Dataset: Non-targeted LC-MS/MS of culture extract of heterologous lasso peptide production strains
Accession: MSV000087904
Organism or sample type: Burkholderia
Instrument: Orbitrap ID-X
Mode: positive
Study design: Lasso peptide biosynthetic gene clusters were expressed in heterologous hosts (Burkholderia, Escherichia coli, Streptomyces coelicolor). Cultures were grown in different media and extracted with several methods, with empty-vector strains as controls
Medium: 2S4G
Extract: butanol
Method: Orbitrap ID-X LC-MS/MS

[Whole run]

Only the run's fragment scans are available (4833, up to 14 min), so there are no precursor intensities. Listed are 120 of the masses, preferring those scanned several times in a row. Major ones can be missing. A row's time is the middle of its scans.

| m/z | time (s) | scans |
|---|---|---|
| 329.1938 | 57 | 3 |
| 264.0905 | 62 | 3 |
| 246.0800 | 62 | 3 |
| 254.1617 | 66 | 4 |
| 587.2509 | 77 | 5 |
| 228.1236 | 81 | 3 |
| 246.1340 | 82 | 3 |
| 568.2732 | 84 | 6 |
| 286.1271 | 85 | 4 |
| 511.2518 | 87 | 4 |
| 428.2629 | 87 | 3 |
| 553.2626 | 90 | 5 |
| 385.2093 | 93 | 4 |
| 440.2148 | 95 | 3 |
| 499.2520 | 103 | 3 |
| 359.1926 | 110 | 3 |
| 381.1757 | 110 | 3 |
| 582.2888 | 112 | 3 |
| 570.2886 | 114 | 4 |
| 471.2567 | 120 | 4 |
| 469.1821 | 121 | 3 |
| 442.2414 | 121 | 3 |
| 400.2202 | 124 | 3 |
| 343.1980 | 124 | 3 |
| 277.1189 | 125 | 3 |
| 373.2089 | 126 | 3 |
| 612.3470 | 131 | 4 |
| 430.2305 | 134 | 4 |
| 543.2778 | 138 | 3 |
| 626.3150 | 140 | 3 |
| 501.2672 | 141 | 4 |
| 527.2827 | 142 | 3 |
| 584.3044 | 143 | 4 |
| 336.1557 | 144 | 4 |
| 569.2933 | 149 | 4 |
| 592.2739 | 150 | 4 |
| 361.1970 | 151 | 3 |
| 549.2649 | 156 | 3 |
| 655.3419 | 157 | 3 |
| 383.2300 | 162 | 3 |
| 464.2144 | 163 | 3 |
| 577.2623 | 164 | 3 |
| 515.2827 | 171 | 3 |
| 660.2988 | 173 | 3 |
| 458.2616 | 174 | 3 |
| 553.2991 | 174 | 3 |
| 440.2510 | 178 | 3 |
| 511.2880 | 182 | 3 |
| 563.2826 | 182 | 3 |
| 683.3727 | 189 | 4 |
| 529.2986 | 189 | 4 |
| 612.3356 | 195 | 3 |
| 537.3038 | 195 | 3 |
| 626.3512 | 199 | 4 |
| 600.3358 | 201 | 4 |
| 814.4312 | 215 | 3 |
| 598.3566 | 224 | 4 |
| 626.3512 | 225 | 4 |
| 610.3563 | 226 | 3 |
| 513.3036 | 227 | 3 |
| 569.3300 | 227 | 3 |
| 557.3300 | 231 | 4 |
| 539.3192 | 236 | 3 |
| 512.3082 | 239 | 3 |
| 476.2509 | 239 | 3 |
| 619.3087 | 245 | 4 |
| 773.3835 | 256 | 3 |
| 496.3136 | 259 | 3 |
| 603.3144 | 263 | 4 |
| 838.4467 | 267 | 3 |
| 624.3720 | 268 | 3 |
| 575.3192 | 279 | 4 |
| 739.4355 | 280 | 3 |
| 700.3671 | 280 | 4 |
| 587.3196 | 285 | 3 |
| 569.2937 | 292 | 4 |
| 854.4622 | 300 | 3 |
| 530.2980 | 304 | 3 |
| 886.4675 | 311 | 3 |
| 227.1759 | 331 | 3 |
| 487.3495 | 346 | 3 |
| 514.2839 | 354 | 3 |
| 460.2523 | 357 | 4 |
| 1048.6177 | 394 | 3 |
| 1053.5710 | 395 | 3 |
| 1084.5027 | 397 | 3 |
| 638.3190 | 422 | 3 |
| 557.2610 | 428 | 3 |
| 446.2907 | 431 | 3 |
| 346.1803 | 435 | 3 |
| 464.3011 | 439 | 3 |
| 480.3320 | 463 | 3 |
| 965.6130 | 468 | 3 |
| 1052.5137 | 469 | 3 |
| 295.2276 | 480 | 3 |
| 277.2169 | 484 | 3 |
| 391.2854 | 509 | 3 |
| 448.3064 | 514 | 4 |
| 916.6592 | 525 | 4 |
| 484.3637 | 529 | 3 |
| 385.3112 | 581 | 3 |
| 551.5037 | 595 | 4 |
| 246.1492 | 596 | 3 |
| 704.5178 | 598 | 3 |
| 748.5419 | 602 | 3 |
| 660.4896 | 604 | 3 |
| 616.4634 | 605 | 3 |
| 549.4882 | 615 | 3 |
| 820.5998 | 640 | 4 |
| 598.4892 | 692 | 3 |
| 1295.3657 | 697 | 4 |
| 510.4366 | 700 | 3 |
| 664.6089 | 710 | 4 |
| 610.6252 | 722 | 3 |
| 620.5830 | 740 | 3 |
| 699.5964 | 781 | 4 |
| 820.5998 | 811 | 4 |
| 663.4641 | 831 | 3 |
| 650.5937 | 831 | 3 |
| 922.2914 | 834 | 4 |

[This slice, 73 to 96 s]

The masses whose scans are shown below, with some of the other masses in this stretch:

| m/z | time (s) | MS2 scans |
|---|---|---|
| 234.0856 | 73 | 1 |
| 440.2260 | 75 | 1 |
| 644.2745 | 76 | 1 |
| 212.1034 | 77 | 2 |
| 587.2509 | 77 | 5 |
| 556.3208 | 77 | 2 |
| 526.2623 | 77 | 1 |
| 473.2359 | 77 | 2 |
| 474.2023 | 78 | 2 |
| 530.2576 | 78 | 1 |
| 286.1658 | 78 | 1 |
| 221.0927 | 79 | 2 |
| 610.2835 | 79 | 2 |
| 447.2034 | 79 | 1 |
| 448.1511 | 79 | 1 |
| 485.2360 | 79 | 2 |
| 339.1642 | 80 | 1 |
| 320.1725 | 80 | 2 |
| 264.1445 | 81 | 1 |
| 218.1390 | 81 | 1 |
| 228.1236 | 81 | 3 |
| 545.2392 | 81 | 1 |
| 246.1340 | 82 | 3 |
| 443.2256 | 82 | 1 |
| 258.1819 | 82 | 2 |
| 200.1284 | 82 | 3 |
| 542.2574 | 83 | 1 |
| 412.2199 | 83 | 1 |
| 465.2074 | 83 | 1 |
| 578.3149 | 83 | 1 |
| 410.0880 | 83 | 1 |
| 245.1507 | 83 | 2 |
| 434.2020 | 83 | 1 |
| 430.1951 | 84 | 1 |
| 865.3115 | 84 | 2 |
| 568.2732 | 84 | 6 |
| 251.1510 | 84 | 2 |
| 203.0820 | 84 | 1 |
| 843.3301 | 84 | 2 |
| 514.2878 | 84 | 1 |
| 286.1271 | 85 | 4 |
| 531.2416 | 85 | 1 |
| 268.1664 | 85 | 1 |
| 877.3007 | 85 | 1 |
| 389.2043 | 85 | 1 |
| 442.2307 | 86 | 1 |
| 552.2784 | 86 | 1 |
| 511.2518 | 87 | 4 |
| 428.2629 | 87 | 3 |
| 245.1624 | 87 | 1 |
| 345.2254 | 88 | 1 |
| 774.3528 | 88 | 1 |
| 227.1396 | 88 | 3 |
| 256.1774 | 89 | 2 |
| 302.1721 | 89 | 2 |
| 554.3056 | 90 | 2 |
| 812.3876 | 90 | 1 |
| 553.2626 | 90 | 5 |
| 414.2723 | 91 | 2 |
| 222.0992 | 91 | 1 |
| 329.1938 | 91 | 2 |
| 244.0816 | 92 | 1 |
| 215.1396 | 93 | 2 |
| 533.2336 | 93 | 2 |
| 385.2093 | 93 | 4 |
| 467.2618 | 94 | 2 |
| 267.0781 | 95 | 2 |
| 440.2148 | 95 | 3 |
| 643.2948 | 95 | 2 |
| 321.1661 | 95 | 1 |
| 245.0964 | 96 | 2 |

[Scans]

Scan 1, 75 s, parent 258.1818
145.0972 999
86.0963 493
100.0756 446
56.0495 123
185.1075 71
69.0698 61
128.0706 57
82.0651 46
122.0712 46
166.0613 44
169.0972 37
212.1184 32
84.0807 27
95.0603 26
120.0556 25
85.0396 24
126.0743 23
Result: Likely formula C12H23N3O3 ([M+H]+, ion C12H24N3O3+). Estimated probability 0.96. Likely class: Carboxylic acids and derivatives.
Assigned peaks: 145.0972 = C6H13N2O2+; 128.0706 = C6H10NO2+; 122.0712 = C6H8N3+; 100.0756 = C5H10NO+; 86.0963 = C5H12N+; 82.0651 = C5H8N+; 69.0698 = C5H9+; 56.0495 = C3H6N+

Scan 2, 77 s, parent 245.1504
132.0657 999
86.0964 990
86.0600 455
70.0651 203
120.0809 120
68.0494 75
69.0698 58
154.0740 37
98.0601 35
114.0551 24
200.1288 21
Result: Tentatively CC(C)CC(N)C(=O)N1CC(O)CC1C(=O)O or a related isomer (C11H20N2O4, [M+H]+). Estimated probability 0.69. Likely class: Carboxylic acids and derivatives.
Assigned peaks: 132.0657 = C5H10NO3+; 120.0809 = C8H10N+; 86.0964 = C5H12N+; 86.0600 = C4H8NO+; 70.0651 = C4H8N+; 69.0698 = C5H9+; 68.0494 = C4H6N+

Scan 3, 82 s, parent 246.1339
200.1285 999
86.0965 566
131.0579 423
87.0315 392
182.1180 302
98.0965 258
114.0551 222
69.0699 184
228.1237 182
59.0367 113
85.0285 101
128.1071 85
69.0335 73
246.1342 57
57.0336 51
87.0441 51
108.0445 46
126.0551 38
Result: Composition C11H20NO5+; not identified further. Estimated probability 1.00. Likely class: Carboxylic acids and derivatives.
Assigned peaks: 246.1342 = C11H20NO5+ precursor; 228.1237 = C11H18NO4+ (H2O lost); 200.1285 = C10H18NO3+ (CH2O2 lost); 182.1180 = C10H16NO2+ (CH2O2 + H2O lost); 128.1071 = C7H14NO+; 114.0551 = C5H8NO2+; 108.0445 = C6H6NO+; 98.0965 = C6H12N+; 87.0441 = C4H7O2+; 86.0965 = C5H12N+; 85.0285 = C4H5O2+; 69.0699 = C5H9+; 69.0335 = C4H5O+; 57.0336 = C3H5O+

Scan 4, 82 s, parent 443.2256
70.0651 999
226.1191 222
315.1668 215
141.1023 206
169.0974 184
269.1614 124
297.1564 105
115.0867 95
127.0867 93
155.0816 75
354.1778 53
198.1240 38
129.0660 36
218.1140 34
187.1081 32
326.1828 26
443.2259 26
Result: Likely formula C18H30N6O7 ([M+H]+, ion C18H31N6O7+). Estimated probability 0.99. Likely class: Polypeptides.
Assigned peaks: 443.2259 = C18H31N6O7+ precursor; 354.1778 = C15H24N5O5+ (C3H7NO2 lost); 315.1668 = C13H23N4O5+; 297.1564 = C13H21N4O4+; 269.1614 = C12H21N4O3+; 226.1191 = C10H16N3O3+; 169.0974 = C8H13N2O2+; 155.0816 = C7H11N2O2+; 141.1023 = C7H13N2O+; 127.0867 = C6H11N2O+; 115.0867 = C5H11N2O+; 70.0651 = C4H8N+
Structure candidates for C18H30N6O7 [M+H]+, most likely first: CC(N)C(=O)NCC(=O)N1CCCC1C(=O)NC(C)C(=O)NCC(=O)NC(C)C(=O)O (in silico), p=0.13; not listed, p=0.87

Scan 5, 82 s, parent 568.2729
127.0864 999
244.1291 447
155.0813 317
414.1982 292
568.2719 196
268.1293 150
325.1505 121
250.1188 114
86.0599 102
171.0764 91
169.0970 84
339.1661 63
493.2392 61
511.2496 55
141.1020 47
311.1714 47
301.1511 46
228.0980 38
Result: Likely formula C24H37N7O9 ([M+H]+, ion C24H38N7O9+). Estimated probability 0.95. Likely class: Polypeptides.
Assigned peaks: 568.2719 = C24H38N7O9+ precursor; 511.2496 = C22H35N6O8+ (C2H3NO lost); 493.2392 = C22H33N6O7+ (C2H5NO2 lost); 414.1982 = C17H28N5O7+; 301.1511 = C12H21N4O5+; 268.1293 = C12H18N3O4+; 250.1188 = C12H16N3O3+; 244.1291 = C10H18N3O4+; 171.0764 = C7H11N2O3+; 169.0970 = C8H13N2O2+; 155.0813 = C7H11N2O2+; 141.1020 = C7H13N2O+; 127.0864 = C6H11N2O+; 86.0599 = C4H8NO+

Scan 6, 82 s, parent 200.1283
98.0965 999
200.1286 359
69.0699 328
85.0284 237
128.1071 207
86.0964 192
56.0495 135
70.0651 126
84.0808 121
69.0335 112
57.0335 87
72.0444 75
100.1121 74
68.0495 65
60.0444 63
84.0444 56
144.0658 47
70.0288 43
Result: Composition C10H18NO3+; not identified further. Possibly formed in the source. Estimated probability 0.98.
Assigned peaks: 200.1286 = C10H18NO3+ precursor; 144.0658 = C6H10NO3+ (C4H8 lost); 128.1071 = C7H14NO+ (C3H4O2 lost); 100.1121 = C6H14N+; 98.0965 = C6H12N+; 86.0964 = C5H12N+; 85.0284 = C4H5O2+; 84.0808 = C5H10N+; 84.0444 = C4H6NO+; 72.0444 = C3H6NO+; 70.0651 = C4H8N+; 70.0288 = C3H4NO+; 69.0699 = C5H9+; 69.0335 = C4H5O+; 68.0495 = C4H6N+; 60.0444 = C2H6NO+; 57.0335 = C3H5O+; 56.0495 = C3H6N+

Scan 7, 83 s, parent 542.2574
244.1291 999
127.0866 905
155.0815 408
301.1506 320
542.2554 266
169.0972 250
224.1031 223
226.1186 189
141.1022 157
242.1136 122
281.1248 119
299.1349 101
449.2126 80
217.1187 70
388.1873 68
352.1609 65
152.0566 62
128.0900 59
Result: Likely formula C22H35N7O9 ([M+H]+, ion C22H36N7O9+). Estimated probability 0.99. Likely class: Polypeptides.
Assigned peaks: 542.2554 = C22H36N7O9+ precursor; 388.1873 = C20H26N3O5+; 281.1248 = C12H17N4O4+; 244.1291 = C10H18N3O4+; 242.1136 = C10H16N3O4+; 226.1186 = C10H16N3O3+; 224.1031 = C10H14N3O3+; 217.1187 = C9H17N2O4+; 169.0972 = C8H13N2O2+; 155.0815 = C7H11N2O2+; 152.0566 = C5H6N5O+; 141.1022 = C7H13N2O+; 127.0866 = C6H11N2O+
Structure candidates for C22H35N7O9 [M+H]+, most likely first: CC(NC(=O)C1CCCN1C(=O)CNC(=O)C(CO)NC(=O)C1CCCN1C(=O)CN)C(=O)NCC(=O)O (in silico), p=0.15; not listed, p=0.85

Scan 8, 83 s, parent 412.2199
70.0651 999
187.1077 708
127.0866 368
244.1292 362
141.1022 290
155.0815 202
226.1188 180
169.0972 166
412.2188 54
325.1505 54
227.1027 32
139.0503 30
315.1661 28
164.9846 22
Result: Likely formula C18H29N5O6 ([M+H]+, ion C18H30N5O6+). Estimated probability 0.84. Likely class: Polypeptides.
Assigned peaks: 412.2188 = C18H30N5O6+ precursor; 325.1505 = C14H21N4O5+ (C4H9NO lost); 244.1292 = C10H18N3O4+; 226.1188 = C10H16N3O3+; 187.1077 = C8H15N2O3+; 169.0972 = C8H13N2O2+; 155.0815 = C7H11N2O2+; 141.1022 = C7H13N2O+; 127.0866 = C6H11N2O+; 70.0651 = C4H8N+
Structure candidates for C18H29N5O6 [M+H]+, most likely first: CC(NC(=O)C1CCCN1C(=O)CNC(=O)C(C)NC(=O)C1CCCN1)C(=O)O (in silico), p=0.14; not listed, p=0.86

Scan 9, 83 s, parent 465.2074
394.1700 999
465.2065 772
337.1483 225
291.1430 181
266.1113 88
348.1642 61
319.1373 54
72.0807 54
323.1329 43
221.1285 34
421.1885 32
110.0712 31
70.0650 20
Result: Elutes with scan 4, and the two masses fit one molecule, C18H30N6O7, as [M+H]+ there and [M+Na]+ here. The ion is then C18H30N6NaO7+.
Assigned peaks: 465.2065 = C18H30N6NaO7+ precursor; 394.1700 = C15H25N5NaO6+ (C3H5NO lost); 348.1642 = C14H23N5NaO4+; 337.1483 = C13H22N4NaO5+; 323.1329 = C12H20N4NaO5+; 266.1113 = C10H17N3NaO4+; 72.0807 = C4H10N+

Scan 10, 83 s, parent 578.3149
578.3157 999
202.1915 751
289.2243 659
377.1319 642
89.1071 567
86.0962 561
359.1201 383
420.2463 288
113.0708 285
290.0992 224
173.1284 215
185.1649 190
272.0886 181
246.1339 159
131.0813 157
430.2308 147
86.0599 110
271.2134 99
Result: Tentatively CC(C)CC(NC(=O)C(CO)NC(=O)C(NC(=O)C(N)CCCN(O)C=O)C(O)C(=O)O)C(=O)NCCCCN or a related isomer (C23H43N7O10, [M+H]+). Estimated probability 0.50. Likely class: Carboxylic acids and derivatives.
Assigned peaks: 578.3157 = C23H44N7O10+ precursor; 430.2308 = C18H32N5O7+; 420.2463 = C17H34N5O7+; 359.1201 = C13H19N4O8+; 289.2243 = C13H29N4O3+; 271.2134 = C13H27N4O2+; 246.1339 = C11H20NO5+; 202.1915 = C10H24N3O+; 185.1649 = C10H21N2O+; 173.1284 = C8H17N2O2+; 131.0813 = C5H11N2O2+; 113.0708 = C5H9N2O+; 89.1071 = C4H13N2+; 86.0962 = C5H12N+; 86.0599 = C4H8NO+
Structure candidates for C23H43N7O10 [M+H]+, most likely first: CC(C)CC(NC(=O)C(CO)NC(=O)C(NC(=O)C(N)CCCN(O)C=O)C(O)C(=O)O)C(=O)NCCCCN, p=0.24; not listed, p=0.76

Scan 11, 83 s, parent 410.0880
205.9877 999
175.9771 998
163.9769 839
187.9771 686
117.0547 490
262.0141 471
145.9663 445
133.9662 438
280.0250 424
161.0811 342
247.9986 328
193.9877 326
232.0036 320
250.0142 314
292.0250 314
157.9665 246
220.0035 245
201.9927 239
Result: Probably not a sample metabolite as such: iron adduct ion, FeC14H26O10+. Estimated probability 0.69.

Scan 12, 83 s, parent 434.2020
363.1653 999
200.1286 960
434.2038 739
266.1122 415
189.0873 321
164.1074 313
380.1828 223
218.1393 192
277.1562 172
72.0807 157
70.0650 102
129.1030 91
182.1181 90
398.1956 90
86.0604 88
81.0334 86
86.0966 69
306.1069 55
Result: Appears at about the same time as scan 8, and the two masses fit one molecule, C18H29N5O6, as [M+H]+ there and [M+Na]+ here. From this scan alone: Low-mass fragments fit 164.1074 C10H14NO+, 129.1030 C6H13N2O+, 86.0966 C5H12N+, 86.0604 C4H8NO+, 81.0334 C5H5O+, 72.0807 C4H10N+, 70.0650 C4H8N+. No formula scored well. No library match.

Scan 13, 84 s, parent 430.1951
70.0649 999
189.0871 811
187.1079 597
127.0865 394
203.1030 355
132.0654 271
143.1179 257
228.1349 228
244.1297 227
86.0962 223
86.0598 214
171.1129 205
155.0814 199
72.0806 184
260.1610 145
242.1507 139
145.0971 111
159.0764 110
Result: Likely formula C17H27N5O8 ([M+H]+, ion C17H28N5O8+). A better scan would help confirm this. Estimated probability 0.88.
Assigned peaks: 260.1610 = C11H22N3O4+; 244.1297 = C10H18N3O4+; 242.1507 = C11H20N3O3+; 228.1349 = C10H18N3O3+; 203.1030 = C8H15N2O4+; 189.0871 = C7H13N2O4+; 187.1079 = C8H15N2O3+; 171.1129 = C8H15N2O2+; 159.0764 = C6H11N2O3+; 155.0814 = C7H11N2O2+; 145.0971 = C6H13N2O2+; 143.1179 = C7H15N2O+; 132.0654 = C5H10NO3+; 127.0865 = C6H11N2O+; 86.0962 = C5H12N+; 86.0598 = C4H8NO+; 72.0806 = C4H10N+; 70.0649 = C4H8N+
Structure candidates for C17H27N5O8 [M+H]+, most likely first: CC(NC(=O)C1CCCN1C(=O)CNC(=O)C(C)NC(=O)C(N)CC(=O)O)C(=O)O (in silico), p=0.12; not listed, p=0.88

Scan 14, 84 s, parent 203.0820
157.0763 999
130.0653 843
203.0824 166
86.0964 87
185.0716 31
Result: Composition C11H11N2O2+; not identified further. Estimated probability 1.00.
Assigned peaks: 203.0824 = C11H11N2O2+ precursor; 157.0763 = C10H9N2+ (CH2O2 lost); 130.0653 = C9H8N+ (C2H3NO2 lost)

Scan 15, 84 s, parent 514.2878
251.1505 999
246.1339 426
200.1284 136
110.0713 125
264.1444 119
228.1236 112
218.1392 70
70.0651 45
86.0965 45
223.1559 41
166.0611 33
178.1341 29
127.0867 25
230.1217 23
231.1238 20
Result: Ion formula probably C23H40N5O8+. Estimated probability 0.51.
Assigned peaks: 264.1444 = C11H22NO6+; 251.1505 = C12H19N4O2+; 246.1339 = C11H20NO5+; 223.1559 = C11H19N4O+; 200.1284 = C10H18NO3+; 110.0713 = C5H8N3+; 86.0965 = C5H12N+; 70.0651 = C4H8N+

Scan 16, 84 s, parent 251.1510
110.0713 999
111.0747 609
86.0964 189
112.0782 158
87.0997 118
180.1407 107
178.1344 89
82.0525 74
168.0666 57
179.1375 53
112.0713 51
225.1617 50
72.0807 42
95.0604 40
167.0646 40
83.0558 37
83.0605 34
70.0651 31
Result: Ion formula probably C12H19N4O2+. Estimated probability 0.82. Likely class: Carboxylic acids and derivatives.
Assigned peaks: 178.1344 = C10H16N3+ (C2H3NO2 lost); 110.0713 = C5H8N3+; 95.0604 = C5H7N2+; 86.0964 = C5H12N+; 72.0807 = C4H10N+

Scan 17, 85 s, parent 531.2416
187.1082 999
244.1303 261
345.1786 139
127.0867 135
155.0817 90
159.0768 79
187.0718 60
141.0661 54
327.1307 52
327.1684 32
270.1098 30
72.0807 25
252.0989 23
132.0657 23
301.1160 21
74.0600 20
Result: Likely formula C21H34N6O10 ([M+H]+, ion C21H35N6O10+). Estimated probability 0.98. Likely class: Polypeptides.
Assigned peaks: 327.1307 = C13H19N4O6+; 187.1082 = C8H15N2O3+; 159.0768 = C6H11N2O3+; 155.0817 = C7H11N2O2+; 141.0661 = C6H9N2O2+; 127.0867 = C6H11N2O+

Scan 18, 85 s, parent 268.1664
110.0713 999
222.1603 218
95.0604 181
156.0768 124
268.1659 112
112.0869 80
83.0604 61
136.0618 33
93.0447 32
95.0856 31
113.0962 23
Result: Likely formula C13H21N3O3 ([M+H]+, ion C13H22N3O3+). Estimated probability 0.99. Likely class: Carboxylic acids and derivatives.
Assigned peaks: 268.1659 = C13H22N3O3+ precursor; 222.1603 = C12H20N3O+ (CH2O2 lost); 156.0768 = C6H10N3O2+; 112.0869 = C5H10N3+; 110.0713 = C5H8N3+; 95.0604 = C5H7N2+; 83.0604 = C4H7N2+

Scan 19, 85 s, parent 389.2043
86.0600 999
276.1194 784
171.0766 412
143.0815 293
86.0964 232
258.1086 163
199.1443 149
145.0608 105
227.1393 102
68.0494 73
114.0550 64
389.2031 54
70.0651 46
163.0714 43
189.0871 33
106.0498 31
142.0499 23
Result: Ion formula probably C16H29N4O7+. Estimated probability 0.51.
Assigned peaks: 389.2031 = C16H29N4O7+ precursor; 276.1194 = C10H18N3O6+; 258.1086 = C10H16N3O5+; 227.1393 = C11H19N2O3+; 199.1443 = C10H19N2O2+; 171.0766 = C7H11N2O3+; 163.0714 = C5H11N2O4+; 145.0608 = C5H9N2O3+; 143.0815 = C6H11N2O2+; 114.0550 = C5H8NO2+; 86.0964 = C5H12N+; 86.0600 = C4H8NO+; 70.0651 = C4H8N+; 68.0494 = C4H6N+

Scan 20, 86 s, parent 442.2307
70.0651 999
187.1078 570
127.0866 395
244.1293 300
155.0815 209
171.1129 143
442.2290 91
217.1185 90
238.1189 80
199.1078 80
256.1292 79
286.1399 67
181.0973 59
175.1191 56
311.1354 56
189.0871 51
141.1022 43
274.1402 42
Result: Likely formula C19H31N5O7 ([M+H]+, ion C19H32N5O7+). Estimated probability 0.98. Likely class: Polypeptides.
Assigned peaks: 442.2290 = C19H32N5O7+ precursor; 311.1354 = C13H19N4O5+; 286.1399 = C12H20N3O5+; 274.1402 = C11H20N3O5+; 256.1292 = C11H18N3O4+; 244.1293 = C10H18N3O4+; 238.1189 = C11H16N3O3+; 217.1185 = C9H17N2O4+; 199.1078 = C9H15N2O3+; 189.0871 = C7H13N2O4+; 187.1078 = C8H15N2O3+; 181.0973 = C9H13N2O2+; 175.1191 = C6H15N4O2+; 171.1129 = C8H15N2O2+; 155.0815 = C7H11N2O2+; 141.1022 = C7H13N2O+; 127.0866 = C6H11N2O+; 70.0651 = C4H8N+

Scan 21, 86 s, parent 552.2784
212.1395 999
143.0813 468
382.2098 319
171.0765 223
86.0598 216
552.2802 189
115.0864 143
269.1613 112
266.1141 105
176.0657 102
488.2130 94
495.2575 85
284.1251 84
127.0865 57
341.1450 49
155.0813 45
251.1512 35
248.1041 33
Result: Likely formula C24H37N7O8 ([M+H]+, ion C24H38N7O8+). Estimated probability 1.00.
Assigned peaks: 552.2802 = C24H38N7O8+ precursor; 495.2575 = C22H35N6O7+ (C2H3NO lost); 488.2130 = C23H30N5O7+; 341.1450 = C14H21N4O6+; 269.1613 = C12H21N4O3+; 212.1395 = C10H18N3O2+; 171.0765 = C7H11N2O3+; 155.0813 = C7H11N2O2+; 143.0813 = C6H11N2O2+; 127.0865 = C6H11N2O+; 115.0864 = C5H11N2O+; 86.0598 = C4H8NO+
Structure candidates for C24H37N7O8 [M+H]+, most likely first: NCC(=O)N1CC(O)CC1C(=O)N1CC(O)CC1C(=O)NCC(=O)N1CCCC1C(=O)N1CCCC1C(N)=O (in silico), p=0.12; not listed, p=0.88

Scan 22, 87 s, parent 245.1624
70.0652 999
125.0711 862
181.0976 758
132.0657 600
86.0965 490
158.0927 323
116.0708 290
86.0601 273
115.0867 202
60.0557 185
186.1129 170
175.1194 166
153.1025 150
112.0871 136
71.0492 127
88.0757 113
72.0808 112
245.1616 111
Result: Likely formula C10H20N4O3 ([M+H]+, ion C10H21N4O3+). Estimated probability 0.79. Likely class: Carboxylic acids and derivatives.
Assigned peaks: 245.1616 = C10H21N4O3+ precursor; 186.1129 = C9H16NO3+ (CH5N3 lost); 181.0976 = C9H13N2O2+; 175.1194 = C6H15N4O2+ (C4H6O lost); 158.0927 = C6H12N3O2+ (C4H9NO lost); 153.1025 = C8H13N2O+ (C2H8N2O2 lost); 132.0657 = C5H10NO3+; 125.0711 = C6H9N2O+; 116.0708 = C5H10NO2+; 115.0867 = C5H11N2O+; 112.0871 = C5H10N3+; 88.0757 = C4H10NO+; 86.0965 = C5H12N+; 86.0601 = C4H8NO+; 72.0808 = C4H10N+; 71.0492 = C4H7O+; 70.0652 = C4H8N+

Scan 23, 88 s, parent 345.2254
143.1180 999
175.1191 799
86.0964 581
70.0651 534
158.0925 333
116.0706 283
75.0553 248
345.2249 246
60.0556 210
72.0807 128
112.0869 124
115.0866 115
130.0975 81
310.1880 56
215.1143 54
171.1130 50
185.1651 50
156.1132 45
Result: Tentatively Gly-Ile-Arg, CCC(C)C(NC(=O)CN)C(=O)NC(CCCN=C(N)N)C(=O)O or a related isomer (C14H28N6O4, [M+H]+). Estimated probability 0.52. Likely class: Polypeptides.
Assigned peaks: 345.2249 = C14H29N6O4+ precursor; 310.1880 = C14H24N5O3+ (H2O + NH3 lost); 215.1143 = C8H15N4O3+; 185.1651 = C10H21N2O+; 175.1191 = C6H15N4O2+; 171.1130 = C8H15N2O2+; 158.0925 = C6H12N3O2+; 156.1132 = C7H14N3O+; 143.1180 = C7H15N2O+; 130.0975 = C5H12N3O+; 116.0706 = C5H10NO2+; 115.0866 = C5H11N2O+; 112.0869 = C5H10N3+; 86.0964 = C5H12N+; 75.0553 = C2H7N2O+; 72.0807 = C4H10N+; 70.0651 = C4H8N+

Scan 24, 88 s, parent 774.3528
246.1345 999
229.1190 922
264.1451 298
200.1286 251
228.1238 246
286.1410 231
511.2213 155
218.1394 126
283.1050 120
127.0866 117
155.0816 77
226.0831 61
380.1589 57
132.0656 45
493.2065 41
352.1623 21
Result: Low-mass fragments fit 155.0816 C7H11N2O2+, 127.0866 C6H11N2O+. No formula scored well. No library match.

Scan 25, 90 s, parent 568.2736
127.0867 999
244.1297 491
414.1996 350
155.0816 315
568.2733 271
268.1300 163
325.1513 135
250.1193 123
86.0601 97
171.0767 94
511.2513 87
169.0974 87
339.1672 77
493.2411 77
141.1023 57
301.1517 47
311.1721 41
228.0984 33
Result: Likely formula C24H37N7O9 ([M+H]+, ion C24H38N7O9+). Estimated probability 0.95. Likely class: Polypeptides.
Assigned peaks: 568.2733 = C24H38N7O9+ precursor; 511.2513 = C22H35N6O8+ (C2H3NO lost); 493.2411 = C22H33N6O7+ (C2H5NO2 lost); 414.1996 = C17H28N5O7+; 339.1672 = C15H23N4O5+; 325.1513 = C14H21N4O5+; 311.1721 = C14H23N4O4+; 301.1517 = C12H21N4O5+; 250.1193 = C12H16N3O3+; 171.0767 = C7H11N2O3+; 169.0974 = C8H13N2O2+; 155.0816 = C7H11N2O2+; 141.1023 = C7H13N2O+; 127.0867 = C6H11N2O+; 86.0601 = C4H8NO+

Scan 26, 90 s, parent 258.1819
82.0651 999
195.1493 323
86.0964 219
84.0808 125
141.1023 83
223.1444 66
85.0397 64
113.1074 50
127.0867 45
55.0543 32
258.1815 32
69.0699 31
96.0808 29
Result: Ion formula probably C12H24N3O3+. Estimated probability 0.66. Likely class: Carboxylic acids and derivatives.
Assigned peaks: 258.1815 = C12H24N3O3+ precursor; 223.1444 = C12H19N2O2+ (H2O + NH3 lost); 195.1493 = C11H19N2O+ (CH5NO2 lost); 141.1023 = C7H13N2O+; 127.0867 = C6H11N2O+; 113.1074 = C6H13N2+; 86.0964 = C5H12N+; 85.0397 = C3H5N2O+; 84.0808 = C5H10N+; 82.0651 = C5H8N+

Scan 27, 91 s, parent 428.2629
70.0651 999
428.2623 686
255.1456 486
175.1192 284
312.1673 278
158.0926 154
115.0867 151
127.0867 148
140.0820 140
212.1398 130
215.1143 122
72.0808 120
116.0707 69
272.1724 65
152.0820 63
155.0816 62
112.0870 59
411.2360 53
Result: Likely formula C18H33N7O5 ([M+H]+, ion C18H34N7O5+). Estimated probability 0.95. Likely class: Polypeptides.
Assigned peaks: 428.2623 = C18H34N7O5+ precursor; 411.2360 = C18H31N6O5+ (NH3 lost); 312.1673 = C13H22N5O4+; 272.1724 = C11H22N5O3+; 255.1456 = C11H19N4O3+; 215.1143 = C8H15N4O3+; 212.1398 = C10H18N3O2+; 175.1192 = C6H15N4O2+; 158.0926 = C6H12N3O2+; 155.0816 = C7H11N2O2+; 152.0820 = C7H10N3O+; 140.0820 = C6H10N3O+; 127.0867 = C6H11N2O+; 116.0707 = C5H10NO2+; 115.0867 = C5H11N2O+; 112.0870 = C5H10N3+; 72.0808 = C4H10N+; 70.0651 = C4H8N+
Structure candidates for C18H33N7O5 [M+H]+, most likely first: CC(C)C(N)C(=O)NCC(=O)N1CCCC1C(=O)NC(CCCNC(=N)N)C(=O)O (in silico), p=0.11; not listed, p=0.89

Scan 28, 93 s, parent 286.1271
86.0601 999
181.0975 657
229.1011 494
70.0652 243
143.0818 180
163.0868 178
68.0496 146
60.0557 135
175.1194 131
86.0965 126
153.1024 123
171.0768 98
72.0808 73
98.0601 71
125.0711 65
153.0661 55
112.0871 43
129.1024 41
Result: Composition C11H21NNaO6+; not identified further. A better scan would help confirm this.

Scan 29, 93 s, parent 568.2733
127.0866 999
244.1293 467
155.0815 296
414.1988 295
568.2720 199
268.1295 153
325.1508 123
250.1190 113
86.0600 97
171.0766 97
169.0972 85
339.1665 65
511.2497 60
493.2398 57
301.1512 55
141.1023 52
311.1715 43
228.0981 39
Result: Likely formula C24H37N7O9 ([M+H]+, ion C24H38N7O9+). Estimated probability 0.95. Likely class: Polypeptides.
Assigned peaks: 568.2720 = C24H38N7O9+ precursor; 511.2497 = C22H35N6O8+ (C2H3NO lost); 493.2398 = C22H33N6O7+ (C2H5NO2 lost); 414.1988 = C17H28N5O7+; 301.1512 = C12H21N4O5+; 250.1190 = C12H16N3O3+; 244.1293 = C10H18N3O4+; 171.0766 = C7H11N2O3+; 169.0972 = C8H13N2O2+; 155.0815 = C7H11N2O2+; 141.1023 = C7H13N2O+; 127.0866 = C6H11N2O+; 86.0600 = C4H8NO+

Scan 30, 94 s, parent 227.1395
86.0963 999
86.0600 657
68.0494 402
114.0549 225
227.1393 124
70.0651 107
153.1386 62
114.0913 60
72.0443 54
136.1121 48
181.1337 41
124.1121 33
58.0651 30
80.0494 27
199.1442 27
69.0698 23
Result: C11H18N2O3, seen as [M+H]+. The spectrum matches cyclo(L-Leu-L-4-Hyp), CC(C)CC1NC(=O)C2CC(O)CN2C1=O (MSI level 2). Isomers are not excluded. Belongs to Carboxylic acids and derivatives.
Assigned peaks: 227.1393 = C11H19N2O3+ precursor; 199.1442 = C10H19N2O2+ (CO lost); 181.1337 = C10H17N2O+ (CH2O2 lost); 153.1386 = C9H17N2+ (C2H2O3 lost); 136.1121 = C9H14N+ (C2H5NO3 lost); 124.1121 = C8H14N+; 114.0913 = C6H12NO+; 114.0549 = C5H8NO2+; 86.0963 = C5H12N+; 86.0600 = C4H8NO+; 80.0494 = C5H6N+; 72.0443 = C3H6NO+; 70.0651 = C4H8N+; 69.0698 = C5H9+; 68.0494 = C4H6N+; 58.0651 = C3H8N+

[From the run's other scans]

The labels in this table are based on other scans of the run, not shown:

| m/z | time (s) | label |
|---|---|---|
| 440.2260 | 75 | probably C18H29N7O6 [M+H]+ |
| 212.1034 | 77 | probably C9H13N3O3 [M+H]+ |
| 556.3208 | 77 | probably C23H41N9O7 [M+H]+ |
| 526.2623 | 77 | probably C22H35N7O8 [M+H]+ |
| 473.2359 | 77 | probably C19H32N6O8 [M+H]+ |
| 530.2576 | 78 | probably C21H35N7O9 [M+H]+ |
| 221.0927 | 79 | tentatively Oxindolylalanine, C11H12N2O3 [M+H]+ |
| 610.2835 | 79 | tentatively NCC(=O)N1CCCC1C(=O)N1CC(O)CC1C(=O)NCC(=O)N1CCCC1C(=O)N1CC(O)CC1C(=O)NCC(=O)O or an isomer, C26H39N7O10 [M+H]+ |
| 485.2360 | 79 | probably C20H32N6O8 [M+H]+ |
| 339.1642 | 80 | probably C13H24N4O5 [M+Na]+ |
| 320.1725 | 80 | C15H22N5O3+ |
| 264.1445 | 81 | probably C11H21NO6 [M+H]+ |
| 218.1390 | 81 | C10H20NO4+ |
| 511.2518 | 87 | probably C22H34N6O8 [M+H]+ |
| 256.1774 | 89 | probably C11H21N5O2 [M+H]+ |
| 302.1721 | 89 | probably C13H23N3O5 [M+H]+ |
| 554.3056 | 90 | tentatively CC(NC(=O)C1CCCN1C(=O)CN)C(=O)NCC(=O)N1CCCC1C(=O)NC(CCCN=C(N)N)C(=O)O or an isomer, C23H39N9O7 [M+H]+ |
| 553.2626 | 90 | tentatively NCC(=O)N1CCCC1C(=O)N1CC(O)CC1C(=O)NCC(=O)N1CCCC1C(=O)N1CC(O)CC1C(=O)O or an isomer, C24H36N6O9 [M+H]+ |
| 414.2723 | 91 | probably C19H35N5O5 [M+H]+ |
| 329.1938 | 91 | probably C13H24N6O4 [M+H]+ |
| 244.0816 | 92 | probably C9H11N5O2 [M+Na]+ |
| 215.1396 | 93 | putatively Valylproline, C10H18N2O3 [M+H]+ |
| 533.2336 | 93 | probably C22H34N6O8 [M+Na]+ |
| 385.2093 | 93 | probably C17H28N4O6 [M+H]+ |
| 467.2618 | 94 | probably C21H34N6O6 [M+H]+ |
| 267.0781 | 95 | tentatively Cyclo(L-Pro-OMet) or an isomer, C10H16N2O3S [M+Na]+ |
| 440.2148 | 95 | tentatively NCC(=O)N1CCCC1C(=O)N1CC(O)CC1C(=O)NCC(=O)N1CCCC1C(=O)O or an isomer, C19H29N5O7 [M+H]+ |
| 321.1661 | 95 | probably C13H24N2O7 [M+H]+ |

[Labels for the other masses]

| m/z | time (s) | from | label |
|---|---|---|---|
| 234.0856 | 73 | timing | probably [M+Na]+ of the molecule that gives 212.1034 (C9H13N3O3) |
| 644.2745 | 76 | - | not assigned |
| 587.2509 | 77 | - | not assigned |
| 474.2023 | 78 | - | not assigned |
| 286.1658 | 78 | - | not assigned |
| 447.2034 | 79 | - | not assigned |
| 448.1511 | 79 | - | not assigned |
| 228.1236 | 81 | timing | probably [M+H-2H2O]+ of the molecule that gives 264.1445 (C11H21NO6) |
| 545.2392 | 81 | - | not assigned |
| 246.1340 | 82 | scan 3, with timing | probably [M+H-H2O]+ of the molecule that gives 264.1445 (C11H21NO6) |
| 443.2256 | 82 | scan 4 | probably C18H30N6O7 [M+H]+ |
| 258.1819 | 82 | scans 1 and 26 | probably C12H23N3O3 [M+H]+ |
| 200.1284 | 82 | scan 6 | C10H18NO3+ |
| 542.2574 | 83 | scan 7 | probably C22H35N7O9 [M+H]+ |
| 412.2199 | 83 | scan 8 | probably C18H29N5O6 [M+H]+ |
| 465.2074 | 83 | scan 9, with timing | probably [M+Na]+ of the molecule that gives 443.2256 (C18H30N6O7) |
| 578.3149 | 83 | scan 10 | tentatively CC(C)CC(NC(=O)C(CO)NC(=O)C(NC(=O)C(N)CCCN(O)C=O)C(O)C(=O)O)C(=O)NCCCCN or an isomer, C23H43N7O10 [M+H]+ |
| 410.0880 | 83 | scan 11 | probably an iron adduct ion |
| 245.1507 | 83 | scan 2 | tentatively CC(C)CC(N)C(=O)N1CC(O)CC1C(=O)O or an isomer, C11H20N2O4 [M+H]+ |
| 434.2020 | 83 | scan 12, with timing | probably [M+Na]+ of the molecule that gives 412.2199 (C18H29N5O6) |
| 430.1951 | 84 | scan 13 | probably C17H27N5O8 [M+H]+ |
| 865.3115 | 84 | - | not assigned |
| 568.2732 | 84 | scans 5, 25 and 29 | probably C24H37N7O9 [M+H]+ |
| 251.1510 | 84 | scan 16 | tentatively C12H19N4O2+ |
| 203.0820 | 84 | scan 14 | C11H11N2O2+ |
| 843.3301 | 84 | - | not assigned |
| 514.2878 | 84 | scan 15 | tentatively C23H40N5O8+ |
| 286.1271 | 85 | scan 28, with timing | probably [M+Na]+ of the molecule that gives 264.1445 (C11H21NO6) |
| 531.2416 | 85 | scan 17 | probably C21H34N6O10 [M+H]+ |
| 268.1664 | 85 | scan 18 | probably C13H21N3O3 [M+H]+ |
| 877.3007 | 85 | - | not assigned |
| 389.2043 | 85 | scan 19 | tentatively C16H29N4O7+ |
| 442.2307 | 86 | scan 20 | probably C19H31N5O7 [M+H]+ |
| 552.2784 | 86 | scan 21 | probably C24H37N7O8 [M+H]+ |
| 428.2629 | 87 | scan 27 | probably C18H33N7O5 [M+H]+ |
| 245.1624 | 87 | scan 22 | probably C10H20N4O3 [M+H]+ |
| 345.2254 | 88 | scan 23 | tentatively Gly-Ile-Arg or an isomer, C14H28N6O4 [M+H]+ |
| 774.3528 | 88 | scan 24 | not assigned |
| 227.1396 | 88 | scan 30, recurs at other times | putatively cyclo(L-Leu-L-4-Hyp) or an isomer, C11H18N2O3 [M+H]+ (perhaps background, or a peak's tail) |
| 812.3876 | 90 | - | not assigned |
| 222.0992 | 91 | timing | probably [M+H]+ of the molecule that gives 244.0816 (C9H11N5O2) |
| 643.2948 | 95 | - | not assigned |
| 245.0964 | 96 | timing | probably [M+H]+ of the molecule that gives 267.0781 (tentatively Cyclo(L-Pro-OMet) or an isomer) |

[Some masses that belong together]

- At 77 s, 2 masses probably come from one molecule, C9H13N3O3: 212.1034 [M+H]+ and 234.0856 [M+Na]+.
- At 81 s, 4 masses probably come from one molecule, C11H21NO6: 264.1445 [M+H]+, 286.1271 [M+Na]+, 246.1340 [M+H-H2O]+ and 228.1236 [M+H-2H2O]+.
- At 82 s, 2 masses probably come from one molecule, C18H30N6O7: 443.2256 [M+H]+ and 465.2074 [M+Na]+.
- At 83 s, 2 masses probably come from one molecule, C18H29N5O6: 412.2199 [M+H]+ and 434.2020 [M+Na]+.
- At 92 s, 2 masses probably come from one molecule, C9H11N5O2: 244.0816 [M+Na]+ and 222.0992 [M+H]+.
- At 95 s, 2 masses probably come from one molecule, tentatively Cyclo(L-Pro-OMet) or an isomer (C10H16N2O3S): 267.0781 [M+Na]+ and 245.0964 [M+H]+.